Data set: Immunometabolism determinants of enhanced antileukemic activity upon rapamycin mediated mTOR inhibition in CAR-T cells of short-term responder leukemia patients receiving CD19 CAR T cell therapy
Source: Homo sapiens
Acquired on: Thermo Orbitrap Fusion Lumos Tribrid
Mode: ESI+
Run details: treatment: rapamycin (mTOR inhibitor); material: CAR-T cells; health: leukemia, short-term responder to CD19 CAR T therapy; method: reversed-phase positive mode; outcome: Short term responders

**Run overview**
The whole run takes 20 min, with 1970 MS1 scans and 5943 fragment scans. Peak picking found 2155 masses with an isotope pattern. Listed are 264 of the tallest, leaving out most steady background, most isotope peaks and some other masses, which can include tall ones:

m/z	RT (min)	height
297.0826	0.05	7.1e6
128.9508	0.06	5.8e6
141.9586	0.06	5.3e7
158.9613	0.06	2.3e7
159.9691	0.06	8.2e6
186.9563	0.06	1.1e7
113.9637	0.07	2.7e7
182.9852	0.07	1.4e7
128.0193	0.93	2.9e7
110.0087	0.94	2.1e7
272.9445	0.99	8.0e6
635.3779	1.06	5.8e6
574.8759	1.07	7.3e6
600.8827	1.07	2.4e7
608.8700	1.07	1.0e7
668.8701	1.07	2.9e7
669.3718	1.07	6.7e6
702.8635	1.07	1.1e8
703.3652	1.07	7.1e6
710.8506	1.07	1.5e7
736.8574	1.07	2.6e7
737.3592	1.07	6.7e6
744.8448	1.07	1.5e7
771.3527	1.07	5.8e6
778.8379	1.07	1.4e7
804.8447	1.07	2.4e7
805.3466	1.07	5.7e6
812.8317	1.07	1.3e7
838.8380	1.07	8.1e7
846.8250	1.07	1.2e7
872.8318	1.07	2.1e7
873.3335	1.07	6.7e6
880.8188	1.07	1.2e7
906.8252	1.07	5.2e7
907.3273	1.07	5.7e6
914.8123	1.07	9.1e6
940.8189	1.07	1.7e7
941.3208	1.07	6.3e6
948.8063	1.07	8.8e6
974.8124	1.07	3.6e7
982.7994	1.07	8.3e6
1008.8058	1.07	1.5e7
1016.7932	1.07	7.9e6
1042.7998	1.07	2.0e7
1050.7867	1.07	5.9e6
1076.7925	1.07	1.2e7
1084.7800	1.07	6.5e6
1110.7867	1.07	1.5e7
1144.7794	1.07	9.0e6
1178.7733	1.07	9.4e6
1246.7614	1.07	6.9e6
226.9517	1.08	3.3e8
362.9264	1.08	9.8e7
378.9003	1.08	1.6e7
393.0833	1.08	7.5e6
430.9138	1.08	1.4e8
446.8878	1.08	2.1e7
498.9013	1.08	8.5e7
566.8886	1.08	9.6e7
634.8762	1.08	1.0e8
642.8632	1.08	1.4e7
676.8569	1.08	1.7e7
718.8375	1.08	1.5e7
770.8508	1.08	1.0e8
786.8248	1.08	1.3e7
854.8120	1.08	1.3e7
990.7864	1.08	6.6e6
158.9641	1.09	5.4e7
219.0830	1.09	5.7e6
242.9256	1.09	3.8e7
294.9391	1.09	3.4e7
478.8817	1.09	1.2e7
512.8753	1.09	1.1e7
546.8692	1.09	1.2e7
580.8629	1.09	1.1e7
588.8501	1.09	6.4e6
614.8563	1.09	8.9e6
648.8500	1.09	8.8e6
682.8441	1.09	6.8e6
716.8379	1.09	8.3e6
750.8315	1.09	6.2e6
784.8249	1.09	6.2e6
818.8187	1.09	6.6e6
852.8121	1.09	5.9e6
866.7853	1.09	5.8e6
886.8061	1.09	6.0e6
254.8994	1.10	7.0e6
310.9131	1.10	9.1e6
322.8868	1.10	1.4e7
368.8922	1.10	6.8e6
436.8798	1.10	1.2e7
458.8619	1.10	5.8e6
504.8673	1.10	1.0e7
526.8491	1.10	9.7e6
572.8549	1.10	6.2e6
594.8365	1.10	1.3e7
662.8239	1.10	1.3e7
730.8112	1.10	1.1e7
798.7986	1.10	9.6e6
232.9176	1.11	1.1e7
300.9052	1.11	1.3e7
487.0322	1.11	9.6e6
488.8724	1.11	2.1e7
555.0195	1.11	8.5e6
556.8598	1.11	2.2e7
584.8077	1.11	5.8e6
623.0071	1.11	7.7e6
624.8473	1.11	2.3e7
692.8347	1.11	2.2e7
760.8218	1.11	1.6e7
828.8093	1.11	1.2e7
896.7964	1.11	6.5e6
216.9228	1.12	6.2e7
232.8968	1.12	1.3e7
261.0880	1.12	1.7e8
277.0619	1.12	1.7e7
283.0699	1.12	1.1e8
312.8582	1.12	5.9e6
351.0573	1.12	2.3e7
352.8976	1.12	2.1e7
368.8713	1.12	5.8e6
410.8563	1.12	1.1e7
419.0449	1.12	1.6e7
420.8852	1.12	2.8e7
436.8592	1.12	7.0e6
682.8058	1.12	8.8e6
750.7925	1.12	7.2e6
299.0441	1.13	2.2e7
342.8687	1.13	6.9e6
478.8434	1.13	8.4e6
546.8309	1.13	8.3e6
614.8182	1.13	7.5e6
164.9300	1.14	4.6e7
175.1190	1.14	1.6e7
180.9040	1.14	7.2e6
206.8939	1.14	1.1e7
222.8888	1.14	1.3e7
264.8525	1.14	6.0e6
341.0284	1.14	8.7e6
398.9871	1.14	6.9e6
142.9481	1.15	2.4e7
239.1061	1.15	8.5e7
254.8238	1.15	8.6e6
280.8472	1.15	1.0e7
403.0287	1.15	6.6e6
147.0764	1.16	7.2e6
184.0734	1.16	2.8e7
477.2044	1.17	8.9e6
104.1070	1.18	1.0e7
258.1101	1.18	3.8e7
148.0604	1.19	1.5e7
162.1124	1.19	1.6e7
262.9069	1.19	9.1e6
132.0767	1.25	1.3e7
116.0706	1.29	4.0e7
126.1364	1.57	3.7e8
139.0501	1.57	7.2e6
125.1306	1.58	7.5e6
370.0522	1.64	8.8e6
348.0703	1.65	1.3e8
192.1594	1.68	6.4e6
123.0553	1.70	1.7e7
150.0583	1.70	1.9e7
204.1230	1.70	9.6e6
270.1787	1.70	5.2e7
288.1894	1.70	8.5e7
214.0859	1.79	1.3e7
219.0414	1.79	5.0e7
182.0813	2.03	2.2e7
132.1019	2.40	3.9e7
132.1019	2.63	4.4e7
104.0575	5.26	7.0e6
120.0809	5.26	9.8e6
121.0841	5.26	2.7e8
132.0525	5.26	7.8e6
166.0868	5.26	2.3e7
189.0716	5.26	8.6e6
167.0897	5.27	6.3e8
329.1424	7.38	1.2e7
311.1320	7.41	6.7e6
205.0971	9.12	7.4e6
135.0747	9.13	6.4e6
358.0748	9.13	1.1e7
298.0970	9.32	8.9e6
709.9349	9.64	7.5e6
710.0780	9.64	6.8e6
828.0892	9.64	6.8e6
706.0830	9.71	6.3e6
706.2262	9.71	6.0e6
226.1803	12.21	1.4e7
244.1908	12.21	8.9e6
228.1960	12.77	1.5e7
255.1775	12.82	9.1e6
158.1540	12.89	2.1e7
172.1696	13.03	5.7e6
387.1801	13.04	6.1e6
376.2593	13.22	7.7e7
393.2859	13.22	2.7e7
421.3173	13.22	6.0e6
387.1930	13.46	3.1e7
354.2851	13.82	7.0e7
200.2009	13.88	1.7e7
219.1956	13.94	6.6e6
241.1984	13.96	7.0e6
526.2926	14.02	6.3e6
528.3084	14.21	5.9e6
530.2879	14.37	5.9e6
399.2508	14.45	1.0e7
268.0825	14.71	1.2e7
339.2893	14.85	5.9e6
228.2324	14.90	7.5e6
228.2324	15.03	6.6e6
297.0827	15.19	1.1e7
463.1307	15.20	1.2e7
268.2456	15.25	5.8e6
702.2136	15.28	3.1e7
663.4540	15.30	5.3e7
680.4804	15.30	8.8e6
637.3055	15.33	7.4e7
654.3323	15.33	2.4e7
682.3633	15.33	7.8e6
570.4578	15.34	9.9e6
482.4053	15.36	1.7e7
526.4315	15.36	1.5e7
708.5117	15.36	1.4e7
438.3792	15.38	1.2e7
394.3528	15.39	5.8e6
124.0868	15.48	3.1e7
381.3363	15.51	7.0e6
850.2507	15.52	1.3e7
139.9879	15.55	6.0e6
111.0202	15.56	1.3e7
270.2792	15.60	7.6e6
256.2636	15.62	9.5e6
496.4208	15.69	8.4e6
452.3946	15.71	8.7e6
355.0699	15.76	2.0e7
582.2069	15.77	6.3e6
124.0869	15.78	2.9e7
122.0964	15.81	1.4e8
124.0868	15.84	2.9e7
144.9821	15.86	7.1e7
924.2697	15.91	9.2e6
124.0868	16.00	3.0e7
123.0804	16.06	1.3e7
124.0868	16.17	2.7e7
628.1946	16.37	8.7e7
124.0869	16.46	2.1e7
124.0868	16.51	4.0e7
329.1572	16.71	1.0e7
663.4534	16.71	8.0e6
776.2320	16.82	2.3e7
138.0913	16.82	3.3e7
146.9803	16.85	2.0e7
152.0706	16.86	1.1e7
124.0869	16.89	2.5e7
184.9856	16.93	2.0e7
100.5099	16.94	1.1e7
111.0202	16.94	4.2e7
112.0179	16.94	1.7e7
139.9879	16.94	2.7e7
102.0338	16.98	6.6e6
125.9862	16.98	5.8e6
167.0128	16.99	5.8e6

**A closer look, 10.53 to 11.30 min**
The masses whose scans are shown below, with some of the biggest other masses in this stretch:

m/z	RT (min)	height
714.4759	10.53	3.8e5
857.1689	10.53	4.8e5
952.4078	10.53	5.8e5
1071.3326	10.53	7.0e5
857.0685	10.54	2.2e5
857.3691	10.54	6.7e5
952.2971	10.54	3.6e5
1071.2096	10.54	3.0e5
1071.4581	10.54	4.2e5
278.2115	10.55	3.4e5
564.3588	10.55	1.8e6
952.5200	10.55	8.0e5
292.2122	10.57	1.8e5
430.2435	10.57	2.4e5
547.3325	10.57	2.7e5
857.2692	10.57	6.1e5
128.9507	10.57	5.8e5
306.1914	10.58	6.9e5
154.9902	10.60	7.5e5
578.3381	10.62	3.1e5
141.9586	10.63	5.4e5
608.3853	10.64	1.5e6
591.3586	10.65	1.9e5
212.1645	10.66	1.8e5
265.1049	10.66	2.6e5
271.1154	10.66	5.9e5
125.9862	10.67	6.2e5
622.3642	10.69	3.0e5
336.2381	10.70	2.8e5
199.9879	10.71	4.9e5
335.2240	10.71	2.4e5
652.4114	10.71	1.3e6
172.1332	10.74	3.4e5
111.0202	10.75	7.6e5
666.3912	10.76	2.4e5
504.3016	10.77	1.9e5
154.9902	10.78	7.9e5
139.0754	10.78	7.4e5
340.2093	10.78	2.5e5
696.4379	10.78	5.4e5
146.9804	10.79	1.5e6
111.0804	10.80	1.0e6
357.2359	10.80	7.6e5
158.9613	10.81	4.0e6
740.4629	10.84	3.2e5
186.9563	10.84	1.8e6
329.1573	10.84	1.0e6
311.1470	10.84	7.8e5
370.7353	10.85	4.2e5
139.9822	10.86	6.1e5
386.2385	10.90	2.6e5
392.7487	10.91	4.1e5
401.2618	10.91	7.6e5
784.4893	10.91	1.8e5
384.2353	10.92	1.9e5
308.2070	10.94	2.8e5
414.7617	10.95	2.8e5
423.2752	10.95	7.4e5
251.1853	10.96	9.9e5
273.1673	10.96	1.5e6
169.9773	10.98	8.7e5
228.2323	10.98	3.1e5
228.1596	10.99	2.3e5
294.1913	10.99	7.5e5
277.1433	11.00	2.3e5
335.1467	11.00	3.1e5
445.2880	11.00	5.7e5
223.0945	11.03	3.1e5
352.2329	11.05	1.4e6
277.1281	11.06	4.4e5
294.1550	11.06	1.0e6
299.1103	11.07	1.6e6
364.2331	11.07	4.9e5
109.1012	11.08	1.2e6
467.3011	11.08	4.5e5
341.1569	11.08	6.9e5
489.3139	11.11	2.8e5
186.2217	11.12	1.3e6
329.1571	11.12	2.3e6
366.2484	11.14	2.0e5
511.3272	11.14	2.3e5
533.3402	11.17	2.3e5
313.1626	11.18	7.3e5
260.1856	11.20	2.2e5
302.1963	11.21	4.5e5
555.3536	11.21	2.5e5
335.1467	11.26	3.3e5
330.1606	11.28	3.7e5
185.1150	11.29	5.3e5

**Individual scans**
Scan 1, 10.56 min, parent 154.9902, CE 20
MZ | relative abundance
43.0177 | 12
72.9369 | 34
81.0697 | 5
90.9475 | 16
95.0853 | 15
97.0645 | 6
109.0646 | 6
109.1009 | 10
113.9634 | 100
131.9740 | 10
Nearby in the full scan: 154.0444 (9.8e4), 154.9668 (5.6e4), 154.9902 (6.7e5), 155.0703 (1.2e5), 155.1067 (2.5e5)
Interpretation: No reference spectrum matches. No formula scored well. Small ions: 43.0177 C2H3O+.

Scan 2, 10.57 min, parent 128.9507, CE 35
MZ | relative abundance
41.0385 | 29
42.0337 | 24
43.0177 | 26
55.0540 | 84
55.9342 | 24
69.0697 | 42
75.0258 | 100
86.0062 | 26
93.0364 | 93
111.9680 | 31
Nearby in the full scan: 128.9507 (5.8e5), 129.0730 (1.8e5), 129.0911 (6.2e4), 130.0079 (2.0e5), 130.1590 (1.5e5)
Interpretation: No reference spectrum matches. No formula scored well.

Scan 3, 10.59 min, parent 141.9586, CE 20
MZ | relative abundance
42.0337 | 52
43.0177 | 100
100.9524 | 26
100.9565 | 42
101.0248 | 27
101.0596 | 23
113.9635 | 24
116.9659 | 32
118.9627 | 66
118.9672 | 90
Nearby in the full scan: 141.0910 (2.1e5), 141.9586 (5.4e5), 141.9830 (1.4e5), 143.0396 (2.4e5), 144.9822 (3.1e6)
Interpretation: Reads as inorganic or metal-containing ion.

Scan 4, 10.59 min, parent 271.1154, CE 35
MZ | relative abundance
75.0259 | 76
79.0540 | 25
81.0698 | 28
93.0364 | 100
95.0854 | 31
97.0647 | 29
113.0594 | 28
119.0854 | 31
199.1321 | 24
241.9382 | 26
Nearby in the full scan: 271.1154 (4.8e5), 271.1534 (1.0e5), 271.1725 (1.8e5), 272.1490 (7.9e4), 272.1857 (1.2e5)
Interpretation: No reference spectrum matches. Ranked ion formulas (unconfirmed): C17H19OS+ 0.23. Small ions: 119.0854 C9H11+, 113.0594 C6H9O2+, 97.0647 C6H9O+, 95.0854 C7H11+, 81.0698 C6H9+, 79.0540 C6H7+.

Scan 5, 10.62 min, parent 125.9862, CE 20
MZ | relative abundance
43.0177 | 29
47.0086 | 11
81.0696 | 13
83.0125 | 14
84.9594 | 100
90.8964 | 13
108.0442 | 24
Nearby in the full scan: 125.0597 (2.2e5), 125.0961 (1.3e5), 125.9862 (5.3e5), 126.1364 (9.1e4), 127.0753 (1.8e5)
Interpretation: Reads as inorganic or metal-containing ion.

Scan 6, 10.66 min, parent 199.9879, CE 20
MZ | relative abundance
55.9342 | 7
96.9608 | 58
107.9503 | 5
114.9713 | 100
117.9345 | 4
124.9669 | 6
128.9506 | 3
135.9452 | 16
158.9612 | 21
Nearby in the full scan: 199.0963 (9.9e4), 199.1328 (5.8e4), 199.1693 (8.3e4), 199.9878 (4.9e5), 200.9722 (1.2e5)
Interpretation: Reads as inorganic or metal-containing ion.

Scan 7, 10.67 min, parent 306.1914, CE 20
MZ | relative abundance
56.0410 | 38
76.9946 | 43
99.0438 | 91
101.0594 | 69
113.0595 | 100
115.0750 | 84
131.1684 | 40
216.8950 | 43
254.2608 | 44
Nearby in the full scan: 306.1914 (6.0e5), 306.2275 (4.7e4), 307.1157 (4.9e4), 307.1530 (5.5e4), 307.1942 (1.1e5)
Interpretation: C14H28NO6+; most likely C14H24O6 as [M+NH4]+. No structure assigned. Another ion of the same compound would help confirm this.
Annotated peaks: m/z 99.0438 C5H7O2+; m/z 101.0594 C5H9O2+; m/z 113.0595 C6H9O2+; m/z 115.0750 C6H11O2+

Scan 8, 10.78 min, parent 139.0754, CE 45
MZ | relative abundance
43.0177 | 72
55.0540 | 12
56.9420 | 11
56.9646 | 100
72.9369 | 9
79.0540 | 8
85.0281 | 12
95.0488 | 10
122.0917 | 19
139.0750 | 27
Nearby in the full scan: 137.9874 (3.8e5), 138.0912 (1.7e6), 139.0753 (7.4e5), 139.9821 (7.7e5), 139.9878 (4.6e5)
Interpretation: Ion formula probably C8H11O2+. This spectrum alone may not be enough to confirm it. Much of the strong signal is not assigned to this ion.

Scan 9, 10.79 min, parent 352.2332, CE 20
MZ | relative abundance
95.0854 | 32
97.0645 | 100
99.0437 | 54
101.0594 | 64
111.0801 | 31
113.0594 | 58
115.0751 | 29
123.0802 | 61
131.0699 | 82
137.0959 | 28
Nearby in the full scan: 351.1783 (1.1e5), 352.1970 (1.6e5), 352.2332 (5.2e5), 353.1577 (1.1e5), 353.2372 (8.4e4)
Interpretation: C16H34NO7+; most likely C16H30O7 as [M+NH4]+. No structure assigned.
Annotated peaks: m/z 95.0854 C7H11+; m/z 97.0645 C6H9O+; m/z 99.0437 C5H7O2+; m/z 101.0594 C5H9O2+; m/z 111.0801 C7H11O+; m/z 113.0594 C6H9O2+; m/z 115.0751 C6H11O2+; m/z 123.0802 C8H11O+; m/z 131.0699 C6H11O3+; m/z 137.0959 C9H13O+

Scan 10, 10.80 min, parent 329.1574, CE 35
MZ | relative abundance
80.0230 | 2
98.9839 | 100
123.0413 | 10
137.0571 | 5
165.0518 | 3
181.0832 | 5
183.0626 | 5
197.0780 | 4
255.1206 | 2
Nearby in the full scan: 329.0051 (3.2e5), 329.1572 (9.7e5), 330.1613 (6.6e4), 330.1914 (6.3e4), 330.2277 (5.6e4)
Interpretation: Ion formula probably C14H26NaO7+. Another ion of the same compound would help confirm this.
Annotated peaks: m/z 123.0413 C5H8NaO2+; m/z 137.0571 C6H10NaO2+; m/z 181.0832 C8H14NaO3+; m/z 183.0626 C7H12NaO4+; m/z 197.0780 C8H14NaO4+

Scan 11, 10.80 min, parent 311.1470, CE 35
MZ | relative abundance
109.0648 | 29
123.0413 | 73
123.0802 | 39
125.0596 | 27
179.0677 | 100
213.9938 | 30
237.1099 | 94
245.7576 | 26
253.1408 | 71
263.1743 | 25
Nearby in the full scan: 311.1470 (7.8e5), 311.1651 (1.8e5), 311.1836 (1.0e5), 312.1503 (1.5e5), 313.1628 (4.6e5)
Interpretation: C14H24NaO6+; most likely C14H24O6 as [M+Na]+. No structure assigned. A better scan would help confirm this.
Annotated peaks: m/z 109.0648 C7H9O+; m/z 123.0413 C5H8NaO2+; m/z 123.0802 C8H11O+; m/z 125.0596 C7H9O2+; m/z 179.0677 C8H12NaO3+; m/z 237.1099 C11H18NaO4+ loss of C3H6O2; m/z 253.1408 C12H22NaO4+ loss of C2H2O2

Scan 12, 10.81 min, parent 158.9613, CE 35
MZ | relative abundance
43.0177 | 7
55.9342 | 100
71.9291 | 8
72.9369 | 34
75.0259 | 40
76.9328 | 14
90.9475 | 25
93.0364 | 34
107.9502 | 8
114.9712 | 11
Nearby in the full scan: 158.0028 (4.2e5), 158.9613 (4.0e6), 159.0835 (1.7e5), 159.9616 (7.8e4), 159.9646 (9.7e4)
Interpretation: Reads as salt cluster ion.

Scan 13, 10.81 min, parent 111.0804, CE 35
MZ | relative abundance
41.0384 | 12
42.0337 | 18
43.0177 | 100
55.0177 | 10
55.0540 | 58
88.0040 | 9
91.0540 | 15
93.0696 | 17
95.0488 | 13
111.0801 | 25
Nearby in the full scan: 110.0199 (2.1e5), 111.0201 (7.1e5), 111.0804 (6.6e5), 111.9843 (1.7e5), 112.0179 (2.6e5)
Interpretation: C7H11O+; most likely C7H10O as [M+H]+. No structure assigned. The spectrum may be mixed.
Annotated peaks: m/z 41.0384 C3H5+ loss of C4H6O; m/z 43.0177 C2H3O+ loss of C5H8; m/z 55.0177 C3H3O+ loss of C4H8; m/z 55.0540 C4H7+ loss of C3H4O; m/z 93.0696 C7H9+ loss of H2O; m/z 95.0488 C6H7O+ loss of CH4; m/z 111.0801 C7H11O+ (precursor)

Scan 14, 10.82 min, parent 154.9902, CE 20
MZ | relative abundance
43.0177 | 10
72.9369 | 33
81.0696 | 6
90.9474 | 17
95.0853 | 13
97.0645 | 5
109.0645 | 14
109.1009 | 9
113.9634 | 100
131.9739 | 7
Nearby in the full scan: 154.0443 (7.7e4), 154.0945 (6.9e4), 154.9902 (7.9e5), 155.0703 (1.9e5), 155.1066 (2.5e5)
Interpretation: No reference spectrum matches. No formula scored well. Small ions: 43.0177 C2H3O+.

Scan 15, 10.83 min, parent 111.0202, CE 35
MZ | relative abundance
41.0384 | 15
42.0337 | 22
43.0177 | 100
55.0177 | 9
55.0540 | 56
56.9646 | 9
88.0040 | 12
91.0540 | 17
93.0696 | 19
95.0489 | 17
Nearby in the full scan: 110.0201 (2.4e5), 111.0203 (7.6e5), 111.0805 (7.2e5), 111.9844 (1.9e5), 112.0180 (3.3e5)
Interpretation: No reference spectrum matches. No formula scored well. Small ions: 55.0177 C3H3O+, 43.0177 C2H3O+. The spectrum may be mixed.

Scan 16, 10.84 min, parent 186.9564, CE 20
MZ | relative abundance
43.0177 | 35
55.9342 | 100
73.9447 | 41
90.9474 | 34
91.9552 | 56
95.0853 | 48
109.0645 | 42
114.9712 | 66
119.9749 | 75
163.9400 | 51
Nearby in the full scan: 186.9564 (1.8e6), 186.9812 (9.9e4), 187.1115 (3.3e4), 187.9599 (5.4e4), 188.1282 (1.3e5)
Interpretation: Reads as inorganic or metal-containing ion.

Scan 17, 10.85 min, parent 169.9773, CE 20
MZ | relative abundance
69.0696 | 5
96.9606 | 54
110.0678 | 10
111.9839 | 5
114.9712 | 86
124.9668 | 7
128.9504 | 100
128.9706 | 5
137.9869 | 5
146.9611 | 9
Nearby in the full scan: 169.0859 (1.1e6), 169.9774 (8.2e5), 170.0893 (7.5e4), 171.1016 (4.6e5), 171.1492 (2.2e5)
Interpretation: Reads as inorganic or metal-containing ion.

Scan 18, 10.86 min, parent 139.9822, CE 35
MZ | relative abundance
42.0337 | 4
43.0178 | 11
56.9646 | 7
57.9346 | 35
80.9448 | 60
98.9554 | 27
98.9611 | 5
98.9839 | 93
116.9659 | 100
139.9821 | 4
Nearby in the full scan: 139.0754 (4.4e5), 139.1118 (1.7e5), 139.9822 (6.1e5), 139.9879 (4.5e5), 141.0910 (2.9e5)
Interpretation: Reads as inorganic or metal-containing ion.

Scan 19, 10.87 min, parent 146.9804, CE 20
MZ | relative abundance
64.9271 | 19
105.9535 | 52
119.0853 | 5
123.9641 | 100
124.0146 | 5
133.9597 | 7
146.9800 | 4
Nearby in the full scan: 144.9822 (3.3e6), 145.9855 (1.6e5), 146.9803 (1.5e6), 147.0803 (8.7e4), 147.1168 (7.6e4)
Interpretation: Reads as inorganic or metal-containing ion.

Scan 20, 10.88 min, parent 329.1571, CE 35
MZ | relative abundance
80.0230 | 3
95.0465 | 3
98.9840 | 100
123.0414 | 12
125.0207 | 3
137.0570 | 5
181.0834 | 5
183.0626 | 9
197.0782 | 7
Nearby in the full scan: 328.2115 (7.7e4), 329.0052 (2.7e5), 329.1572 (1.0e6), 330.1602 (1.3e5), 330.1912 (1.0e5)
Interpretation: Ion formula probably C14H26NaO7+. Another ion of the same compound would help confirm this.
Annotated peaks: m/z 123.0414 C5H8NaO2+; m/z 137.0570 C6H10NaO2+; m/z 181.0834 C8H14NaO3+; m/z 183.0626 C7H12NaO4+; m/z 197.0782 C8H14NaO4+

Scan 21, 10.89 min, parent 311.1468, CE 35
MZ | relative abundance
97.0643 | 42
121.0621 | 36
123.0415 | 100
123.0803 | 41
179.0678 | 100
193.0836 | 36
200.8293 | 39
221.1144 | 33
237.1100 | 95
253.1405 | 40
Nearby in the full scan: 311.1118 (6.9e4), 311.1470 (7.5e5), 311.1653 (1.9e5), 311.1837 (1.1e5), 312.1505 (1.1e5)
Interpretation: C14H24NaO6+; most likely C14H24O6 as [M+Na]+. No structure assigned. A better scan would help confirm this.
Annotated peaks: m/z 97.0643 C6H9O+; m/z 121.0621 C6H10NaO+; m/z 123.0415 C5H8NaO2+; m/z 123.0803 C8H11O+; m/z 179.0678 C8H12NaO3+; m/z 193.0836 C9H14NaO3+; m/z 221.1144 C11H18NaO3+ loss of C3H6O3; m/z 237.1100 C11H18NaO4+ loss of C3H6O2; m/z 253.1405 C12H22NaO4+ loss of C2H2O2

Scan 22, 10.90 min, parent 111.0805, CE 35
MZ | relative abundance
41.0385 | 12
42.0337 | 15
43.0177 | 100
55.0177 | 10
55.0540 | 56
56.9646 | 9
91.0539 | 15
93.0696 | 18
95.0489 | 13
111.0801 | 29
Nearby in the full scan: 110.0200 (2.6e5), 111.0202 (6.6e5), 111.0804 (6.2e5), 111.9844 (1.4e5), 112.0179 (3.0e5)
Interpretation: C7H11O+; most likely C7H10O as [M+H]+. No structure assigned. The spectrum may be mixed.
Annotated peaks: m/z 41.0385 C3H5+ loss of C4H6O; m/z 43.0177 C2H3O+ loss of C5H8; m/z 55.0177 C3H3O+ loss of C4H8; m/z 55.0540 C4H7+ loss of C3H4O; m/z 93.0696 C7H9+ loss of H2O; m/z 95.0489 C6H7O+ loss of CH4; m/z 111.0801 C7H11O+ (precursor)

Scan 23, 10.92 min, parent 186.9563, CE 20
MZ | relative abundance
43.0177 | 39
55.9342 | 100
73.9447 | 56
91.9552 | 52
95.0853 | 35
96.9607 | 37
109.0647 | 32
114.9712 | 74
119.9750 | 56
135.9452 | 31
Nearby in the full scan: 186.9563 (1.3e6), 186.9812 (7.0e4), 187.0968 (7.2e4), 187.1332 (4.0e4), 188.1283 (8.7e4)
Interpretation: Reads as inorganic or metal-containing ion.

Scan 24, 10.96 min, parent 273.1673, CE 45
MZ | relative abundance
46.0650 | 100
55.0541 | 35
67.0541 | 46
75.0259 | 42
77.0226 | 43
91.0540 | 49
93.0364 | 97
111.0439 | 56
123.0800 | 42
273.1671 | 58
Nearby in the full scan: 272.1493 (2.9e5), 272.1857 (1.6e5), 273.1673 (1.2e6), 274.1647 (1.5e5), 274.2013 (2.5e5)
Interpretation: C12H26NaO5+; most likely C12H26O5 as [M+Na]+. No structure assigned. Class: Organooxygen compounds. Another ion of the same compound would help confirm this.
Annotated peaks: m/z 55.0541 C4H7+; m/z 67.0541 C5H7+; m/z 77.0226 C2H5O3+; m/z 91.0540 C7H7+; m/z 111.0439 C6H7O2+; m/z 123.0800 C8H11O+; m/z 273.1671 C12H26NaO5+ (precursor)

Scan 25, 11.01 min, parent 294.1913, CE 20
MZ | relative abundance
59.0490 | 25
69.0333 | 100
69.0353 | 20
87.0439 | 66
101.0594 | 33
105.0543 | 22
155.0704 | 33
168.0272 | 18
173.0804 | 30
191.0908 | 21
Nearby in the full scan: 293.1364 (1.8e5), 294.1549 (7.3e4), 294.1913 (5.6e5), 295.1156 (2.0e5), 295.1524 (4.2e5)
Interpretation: Ion formula probably C13H28NO6+.
Annotated peaks: m/z 59.0490 C3H7O+; m/z 69.0333 C4H5O+; m/z 87.0439 C4H7O2+; m/z 101.0594 C5H9O2+; m/z 105.0543 C4H9O3+; m/z 155.0704 C8H11O3+; m/z 191.0908 C8H15O5+

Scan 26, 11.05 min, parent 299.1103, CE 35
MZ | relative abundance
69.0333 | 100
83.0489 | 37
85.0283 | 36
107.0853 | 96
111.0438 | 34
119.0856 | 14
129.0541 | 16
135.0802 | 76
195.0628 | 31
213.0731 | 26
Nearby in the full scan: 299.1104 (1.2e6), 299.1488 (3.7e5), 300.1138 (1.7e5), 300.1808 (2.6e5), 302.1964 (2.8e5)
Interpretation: Tentatively 3R-[3R-(3R-Hydroxybutyryloxy)-butyryloxy)buteric acid, CC(O)CC(=O)OC(C)CC(=O)OC(C)CC(=O)O (C12H20O7, [M+Na]+). Another ion of the same compound would help confirm this.
Annotated peaks: m/z 69.0333 C4H5O+; m/z 83.0489 C5H7O+; m/z 85.0283 C4H5O2+; m/z 107.0853 C8H11+; m/z 111.0438 C6H7O2+; m/z 119.0856 C9H11+; m/z 129.0541 C6H9O3+; m/z 135.0802 C9H11O+; m/z 195.0628 C8H12NaO4+; m/z 213.0731 C8H14NaO5+ loss of C4H6O2

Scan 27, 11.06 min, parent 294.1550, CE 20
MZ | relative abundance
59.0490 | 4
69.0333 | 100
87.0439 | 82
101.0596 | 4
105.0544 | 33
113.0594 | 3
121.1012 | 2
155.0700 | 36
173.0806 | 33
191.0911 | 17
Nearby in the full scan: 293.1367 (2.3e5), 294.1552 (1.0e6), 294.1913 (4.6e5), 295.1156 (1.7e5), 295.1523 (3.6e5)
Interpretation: Elutes with scan 26, and the two masses fit one molecule, C12H20O7, as [M+Na]+ there and [M+NH4]+ here. Likely 3R-[3R-(3R-Hydroxybutyryloxy)-butyryloxy)buteric acid, CC(O)CC(=O)OC(C)CC(=O)OC(C)CC(=O)O (C12H20O7, [M+NH4]+).
Annotated peaks: m/z 69.0333 C4H5O+; m/z 87.0439 C4H7O2+; m/z 101.0596 C5H9O2+; m/z 105.0544 C4H9O3+; m/z 155.0700 C8H11O3+; m/z 173.0806 C8H13O4+; m/z 191.0911 C8H15O5+
Structure candidates for C12H20O7 [M+NH4]+, most likely first: 3R-[3R-(3R-Hydroxybutyryloxy)-butyryloxy)buteric acid, CC(O)CC(=O)OC(C)CC(=O)OC(C)CC(=O)O (0.70); 2-[3-(4-hydroxybutanoyloxy)butanoyloxy]butanoic acid, CCC(OC(=O)CC(C)OC(=O)CCCO)C(=O)O (0.04); other (0.26)

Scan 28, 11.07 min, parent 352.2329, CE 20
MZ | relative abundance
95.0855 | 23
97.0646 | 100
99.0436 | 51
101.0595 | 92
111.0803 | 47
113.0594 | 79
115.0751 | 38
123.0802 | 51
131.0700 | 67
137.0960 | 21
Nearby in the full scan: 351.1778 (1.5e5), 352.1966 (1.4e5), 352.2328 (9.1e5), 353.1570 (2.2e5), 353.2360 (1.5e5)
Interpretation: C16H34NO7+; most likely C16H30O7 as [M+NH4]+. No structure assigned.
Annotated peaks: m/z 95.0855 C7H11+; m/z 97.0646 C6H9O+; m/z 99.0436 C5H7O2+; m/z 101.0595 C5H9O2+; m/z 111.0803 C7H11O+; m/z 113.0594 C6H9O2+; m/z 115.0751 C6H11O2+; m/z 123.0802 C8H11O+; m/z 131.0700 C6H11O3+; m/z 137.0960 C9H13O+

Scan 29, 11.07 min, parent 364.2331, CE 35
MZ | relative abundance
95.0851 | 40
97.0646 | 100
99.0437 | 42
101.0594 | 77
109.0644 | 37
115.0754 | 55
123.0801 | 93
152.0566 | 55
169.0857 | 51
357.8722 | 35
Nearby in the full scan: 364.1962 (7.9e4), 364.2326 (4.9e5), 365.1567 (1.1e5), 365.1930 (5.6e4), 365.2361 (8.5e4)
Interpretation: Ion formula probably C17H34NO7+. A better scan would help confirm this.
Annotated peaks: m/z 95.0851 C7H11+; m/z 97.0646 C6H9O+; m/z 99.0437 C5H7O2+; m/z 101.0594 C5H9O2+; m/z 109.0644 C7H9O+; m/z 115.0754 C6H11O2+; m/z 123.0801 C8H11O+; m/z 169.0857 C9H13O3+

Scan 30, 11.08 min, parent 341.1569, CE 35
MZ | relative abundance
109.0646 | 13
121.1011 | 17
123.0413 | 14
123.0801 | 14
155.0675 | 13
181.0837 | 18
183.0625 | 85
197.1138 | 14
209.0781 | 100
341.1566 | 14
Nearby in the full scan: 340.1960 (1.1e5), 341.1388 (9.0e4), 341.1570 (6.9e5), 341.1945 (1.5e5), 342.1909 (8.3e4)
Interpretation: C15H26NaO7+; most likely C15H26O7 as [M+Na]+. No structure assigned. A better scan would help confirm this.
Annotated peaks: m/z 109.0646 C7H9O+; m/z 121.1011 C9H13+; m/z 123.0413 C5H8NaO2+; m/z 123.0801 C8H11O+; m/z 155.0675 C6H12NaO3+; m/z 181.0837 C8H14NaO3+; m/z 183.0625 C7H12NaO4+; m/z 197.1138 C9H18NaO3+; m/z 209.0781 C9H14NaO4+; m/z 341.1566 C15H26NaO7+ (precursor)

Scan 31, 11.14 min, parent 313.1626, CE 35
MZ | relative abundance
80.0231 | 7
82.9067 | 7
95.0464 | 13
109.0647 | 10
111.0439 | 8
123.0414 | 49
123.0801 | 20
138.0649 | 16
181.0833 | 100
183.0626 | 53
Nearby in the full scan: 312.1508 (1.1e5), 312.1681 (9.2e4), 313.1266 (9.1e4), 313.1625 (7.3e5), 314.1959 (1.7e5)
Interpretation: C14H26NaO6+; most likely C14H26O6 as [M+Na]+. No structure assigned.
Annotated peaks: m/z 95.0464 C4H8NaO+; m/z 109.0647 C7H9O+; m/z 111.0439 C6H7O2+; m/z 123.0414 C5H8NaO2+; m/z 123.0801 C8H11O+; m/z 181.0833 C8H14NaO3+; m/z 183.0626 C7H12NaO4+

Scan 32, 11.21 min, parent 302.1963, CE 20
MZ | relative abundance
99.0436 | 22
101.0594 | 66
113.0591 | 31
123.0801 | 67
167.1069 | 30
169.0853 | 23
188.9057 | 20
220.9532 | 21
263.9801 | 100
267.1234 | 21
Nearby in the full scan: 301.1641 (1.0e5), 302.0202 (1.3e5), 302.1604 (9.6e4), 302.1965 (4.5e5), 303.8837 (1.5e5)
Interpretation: Ion formula probably C15H28NO5+.
Annotated peaks: m/z 99.0436 C5H7O2+; m/z 101.0594 C5H9O2+; m/z 113.0591 C6H9O2+; m/z 123.0801 C8H11O+; m/z 167.1069 C10H15O2+; m/z 169.0853 C9H13O3+

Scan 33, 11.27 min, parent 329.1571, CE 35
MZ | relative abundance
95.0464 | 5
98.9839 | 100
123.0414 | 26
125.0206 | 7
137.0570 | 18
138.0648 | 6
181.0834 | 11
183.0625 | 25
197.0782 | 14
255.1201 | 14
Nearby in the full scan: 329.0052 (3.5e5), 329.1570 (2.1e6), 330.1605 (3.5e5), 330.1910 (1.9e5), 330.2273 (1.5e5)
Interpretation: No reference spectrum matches. Ranked ion formulas (unconfirmed): C14H26NaO7+ 0.20.

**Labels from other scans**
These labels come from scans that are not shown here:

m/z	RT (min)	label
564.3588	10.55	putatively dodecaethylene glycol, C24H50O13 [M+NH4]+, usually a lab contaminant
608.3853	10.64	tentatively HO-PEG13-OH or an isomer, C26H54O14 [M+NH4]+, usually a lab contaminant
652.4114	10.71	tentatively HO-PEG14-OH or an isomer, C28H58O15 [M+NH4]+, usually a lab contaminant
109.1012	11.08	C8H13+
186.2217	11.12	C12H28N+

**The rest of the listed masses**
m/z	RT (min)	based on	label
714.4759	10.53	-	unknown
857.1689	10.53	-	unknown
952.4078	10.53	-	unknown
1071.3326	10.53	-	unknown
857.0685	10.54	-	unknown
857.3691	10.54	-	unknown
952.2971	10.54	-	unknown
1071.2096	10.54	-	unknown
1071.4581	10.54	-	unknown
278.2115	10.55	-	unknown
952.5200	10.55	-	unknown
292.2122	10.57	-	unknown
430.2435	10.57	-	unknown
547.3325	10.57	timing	probably [M+H]+ of the molecule that gives 564.3588 (putatively dodecaethylene glycol), usually a lab contaminant
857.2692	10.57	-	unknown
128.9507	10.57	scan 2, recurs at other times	unknown (perhaps background, or a peak's tail)
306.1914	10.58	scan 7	probably C14H24O6 [M+NH4]+
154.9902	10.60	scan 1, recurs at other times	unknown (perhaps background, or a peak's tail)
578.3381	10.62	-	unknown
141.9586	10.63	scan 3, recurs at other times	probably an inorganic or metal-containing ion (perhaps background, or a peak's tail)
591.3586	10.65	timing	probably [M+H]+ of the molecule that gives 608.3853 (tentatively HO-PEG13-OH or an isomer), usually a lab contaminant
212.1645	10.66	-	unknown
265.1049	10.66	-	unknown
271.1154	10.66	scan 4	unknown
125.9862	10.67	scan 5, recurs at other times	probably an inorganic or metal-containing ion (perhaps background, or a peak's tail)
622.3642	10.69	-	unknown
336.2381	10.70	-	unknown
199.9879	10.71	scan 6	probably an inorganic or metal-containing ion
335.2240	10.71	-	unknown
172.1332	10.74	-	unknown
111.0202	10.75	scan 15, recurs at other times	unknown (perhaps background, or a peak's tail)
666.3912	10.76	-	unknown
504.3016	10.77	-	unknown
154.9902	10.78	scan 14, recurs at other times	unknown (perhaps background, or a peak's tail)
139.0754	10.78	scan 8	tentatively C8H11O2+ (the spectrum may be mixed)
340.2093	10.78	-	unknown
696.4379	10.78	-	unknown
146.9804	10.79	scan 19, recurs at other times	probably an inorganic or metal-containing ion (perhaps background, or a peak's tail)
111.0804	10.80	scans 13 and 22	probably C7H10O [M+H]+ (the spectrum may be mixed)
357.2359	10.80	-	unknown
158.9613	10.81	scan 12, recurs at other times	probably a salt cluster ion (perhaps background, or a peak's tail)
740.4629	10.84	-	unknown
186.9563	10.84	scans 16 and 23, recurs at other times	probably an inorganic or metal-containing ion (perhaps background, or a peak's tail)
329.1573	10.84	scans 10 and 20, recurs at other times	tentatively C14H26NaO7+ (perhaps background, or a peak's tail)
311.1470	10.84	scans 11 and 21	probably C14H24O6 [M+Na]+
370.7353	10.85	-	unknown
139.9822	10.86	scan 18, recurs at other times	probably an inorganic or metal-containing ion (perhaps background, or a peak's tail)
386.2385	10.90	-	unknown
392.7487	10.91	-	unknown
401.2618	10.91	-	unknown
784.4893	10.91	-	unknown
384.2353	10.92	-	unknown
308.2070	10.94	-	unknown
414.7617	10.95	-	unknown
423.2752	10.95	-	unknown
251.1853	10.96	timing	probably [M+H]+ of the molecule that gives 273.1673 (C12H26O5)
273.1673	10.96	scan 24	probably C12H26O5 [M+Na]+
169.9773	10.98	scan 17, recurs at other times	probably an inorganic or metal-containing ion (perhaps background, or a peak's tail)
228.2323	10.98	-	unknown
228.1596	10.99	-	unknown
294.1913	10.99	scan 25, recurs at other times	tentatively C13H28NO6+ (perhaps background, or a peak's tail)
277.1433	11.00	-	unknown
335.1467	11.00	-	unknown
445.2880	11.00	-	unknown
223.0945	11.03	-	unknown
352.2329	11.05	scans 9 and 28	probably C16H30O7 [M+NH4]+
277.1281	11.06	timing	probably [M+H]+ of the molecule that gives 294.1550 (C12H20O7)
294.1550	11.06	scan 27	likely 3R-[3R-(3R-Hydroxybutyryloxy)-butyryloxy)buteric acid, C12H20O7 [M+NH4]+
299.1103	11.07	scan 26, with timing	probably [M+Na]+ of the molecule that gives 294.1550 (C12H20O7)
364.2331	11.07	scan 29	tentatively C17H34NO7+
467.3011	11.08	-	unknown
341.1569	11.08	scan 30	probably C15H26O7 [M+Na]+
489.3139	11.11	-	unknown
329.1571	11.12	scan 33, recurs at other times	unknown (perhaps background, or a peak's tail)
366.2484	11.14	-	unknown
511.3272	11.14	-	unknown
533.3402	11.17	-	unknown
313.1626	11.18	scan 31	probably C14H26O6 [M+Na]+
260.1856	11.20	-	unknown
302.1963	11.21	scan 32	tentatively C15H28NO5+
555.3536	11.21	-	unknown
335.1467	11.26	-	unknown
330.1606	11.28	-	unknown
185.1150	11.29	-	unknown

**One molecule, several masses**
- At 10.55 min, 2 masses probably come from one molecule, putatively dodecaethylene glycol (C24H50O13), usually a lab contaminant: 564.3588 [M+NH4]+ and 547.3325 [M+H]+.
- At 10.64 min, 2 masses probably come from one molecule, tentatively HO-PEG13-OH or an isomer (C26H54O14), usually a lab contaminant: 608.3853 [M+NH4]+ and 591.3586 [M+H]+.
- At 10.96 min, 2 masses probably come from one molecule, C12H26O5: 273.1673 [M+Na]+ and 251.1853 [M+H]+.
- At 11.06 min, 3 masses probably come from one molecule, likely 3R-[3R-(3R-Hydroxybutyryloxy)-butyryloxy)buteric acid (C12H20O7): 294.1550 [M+NH4]+, 277.1281 [M+H]+ and 299.1103 [M+Na]+.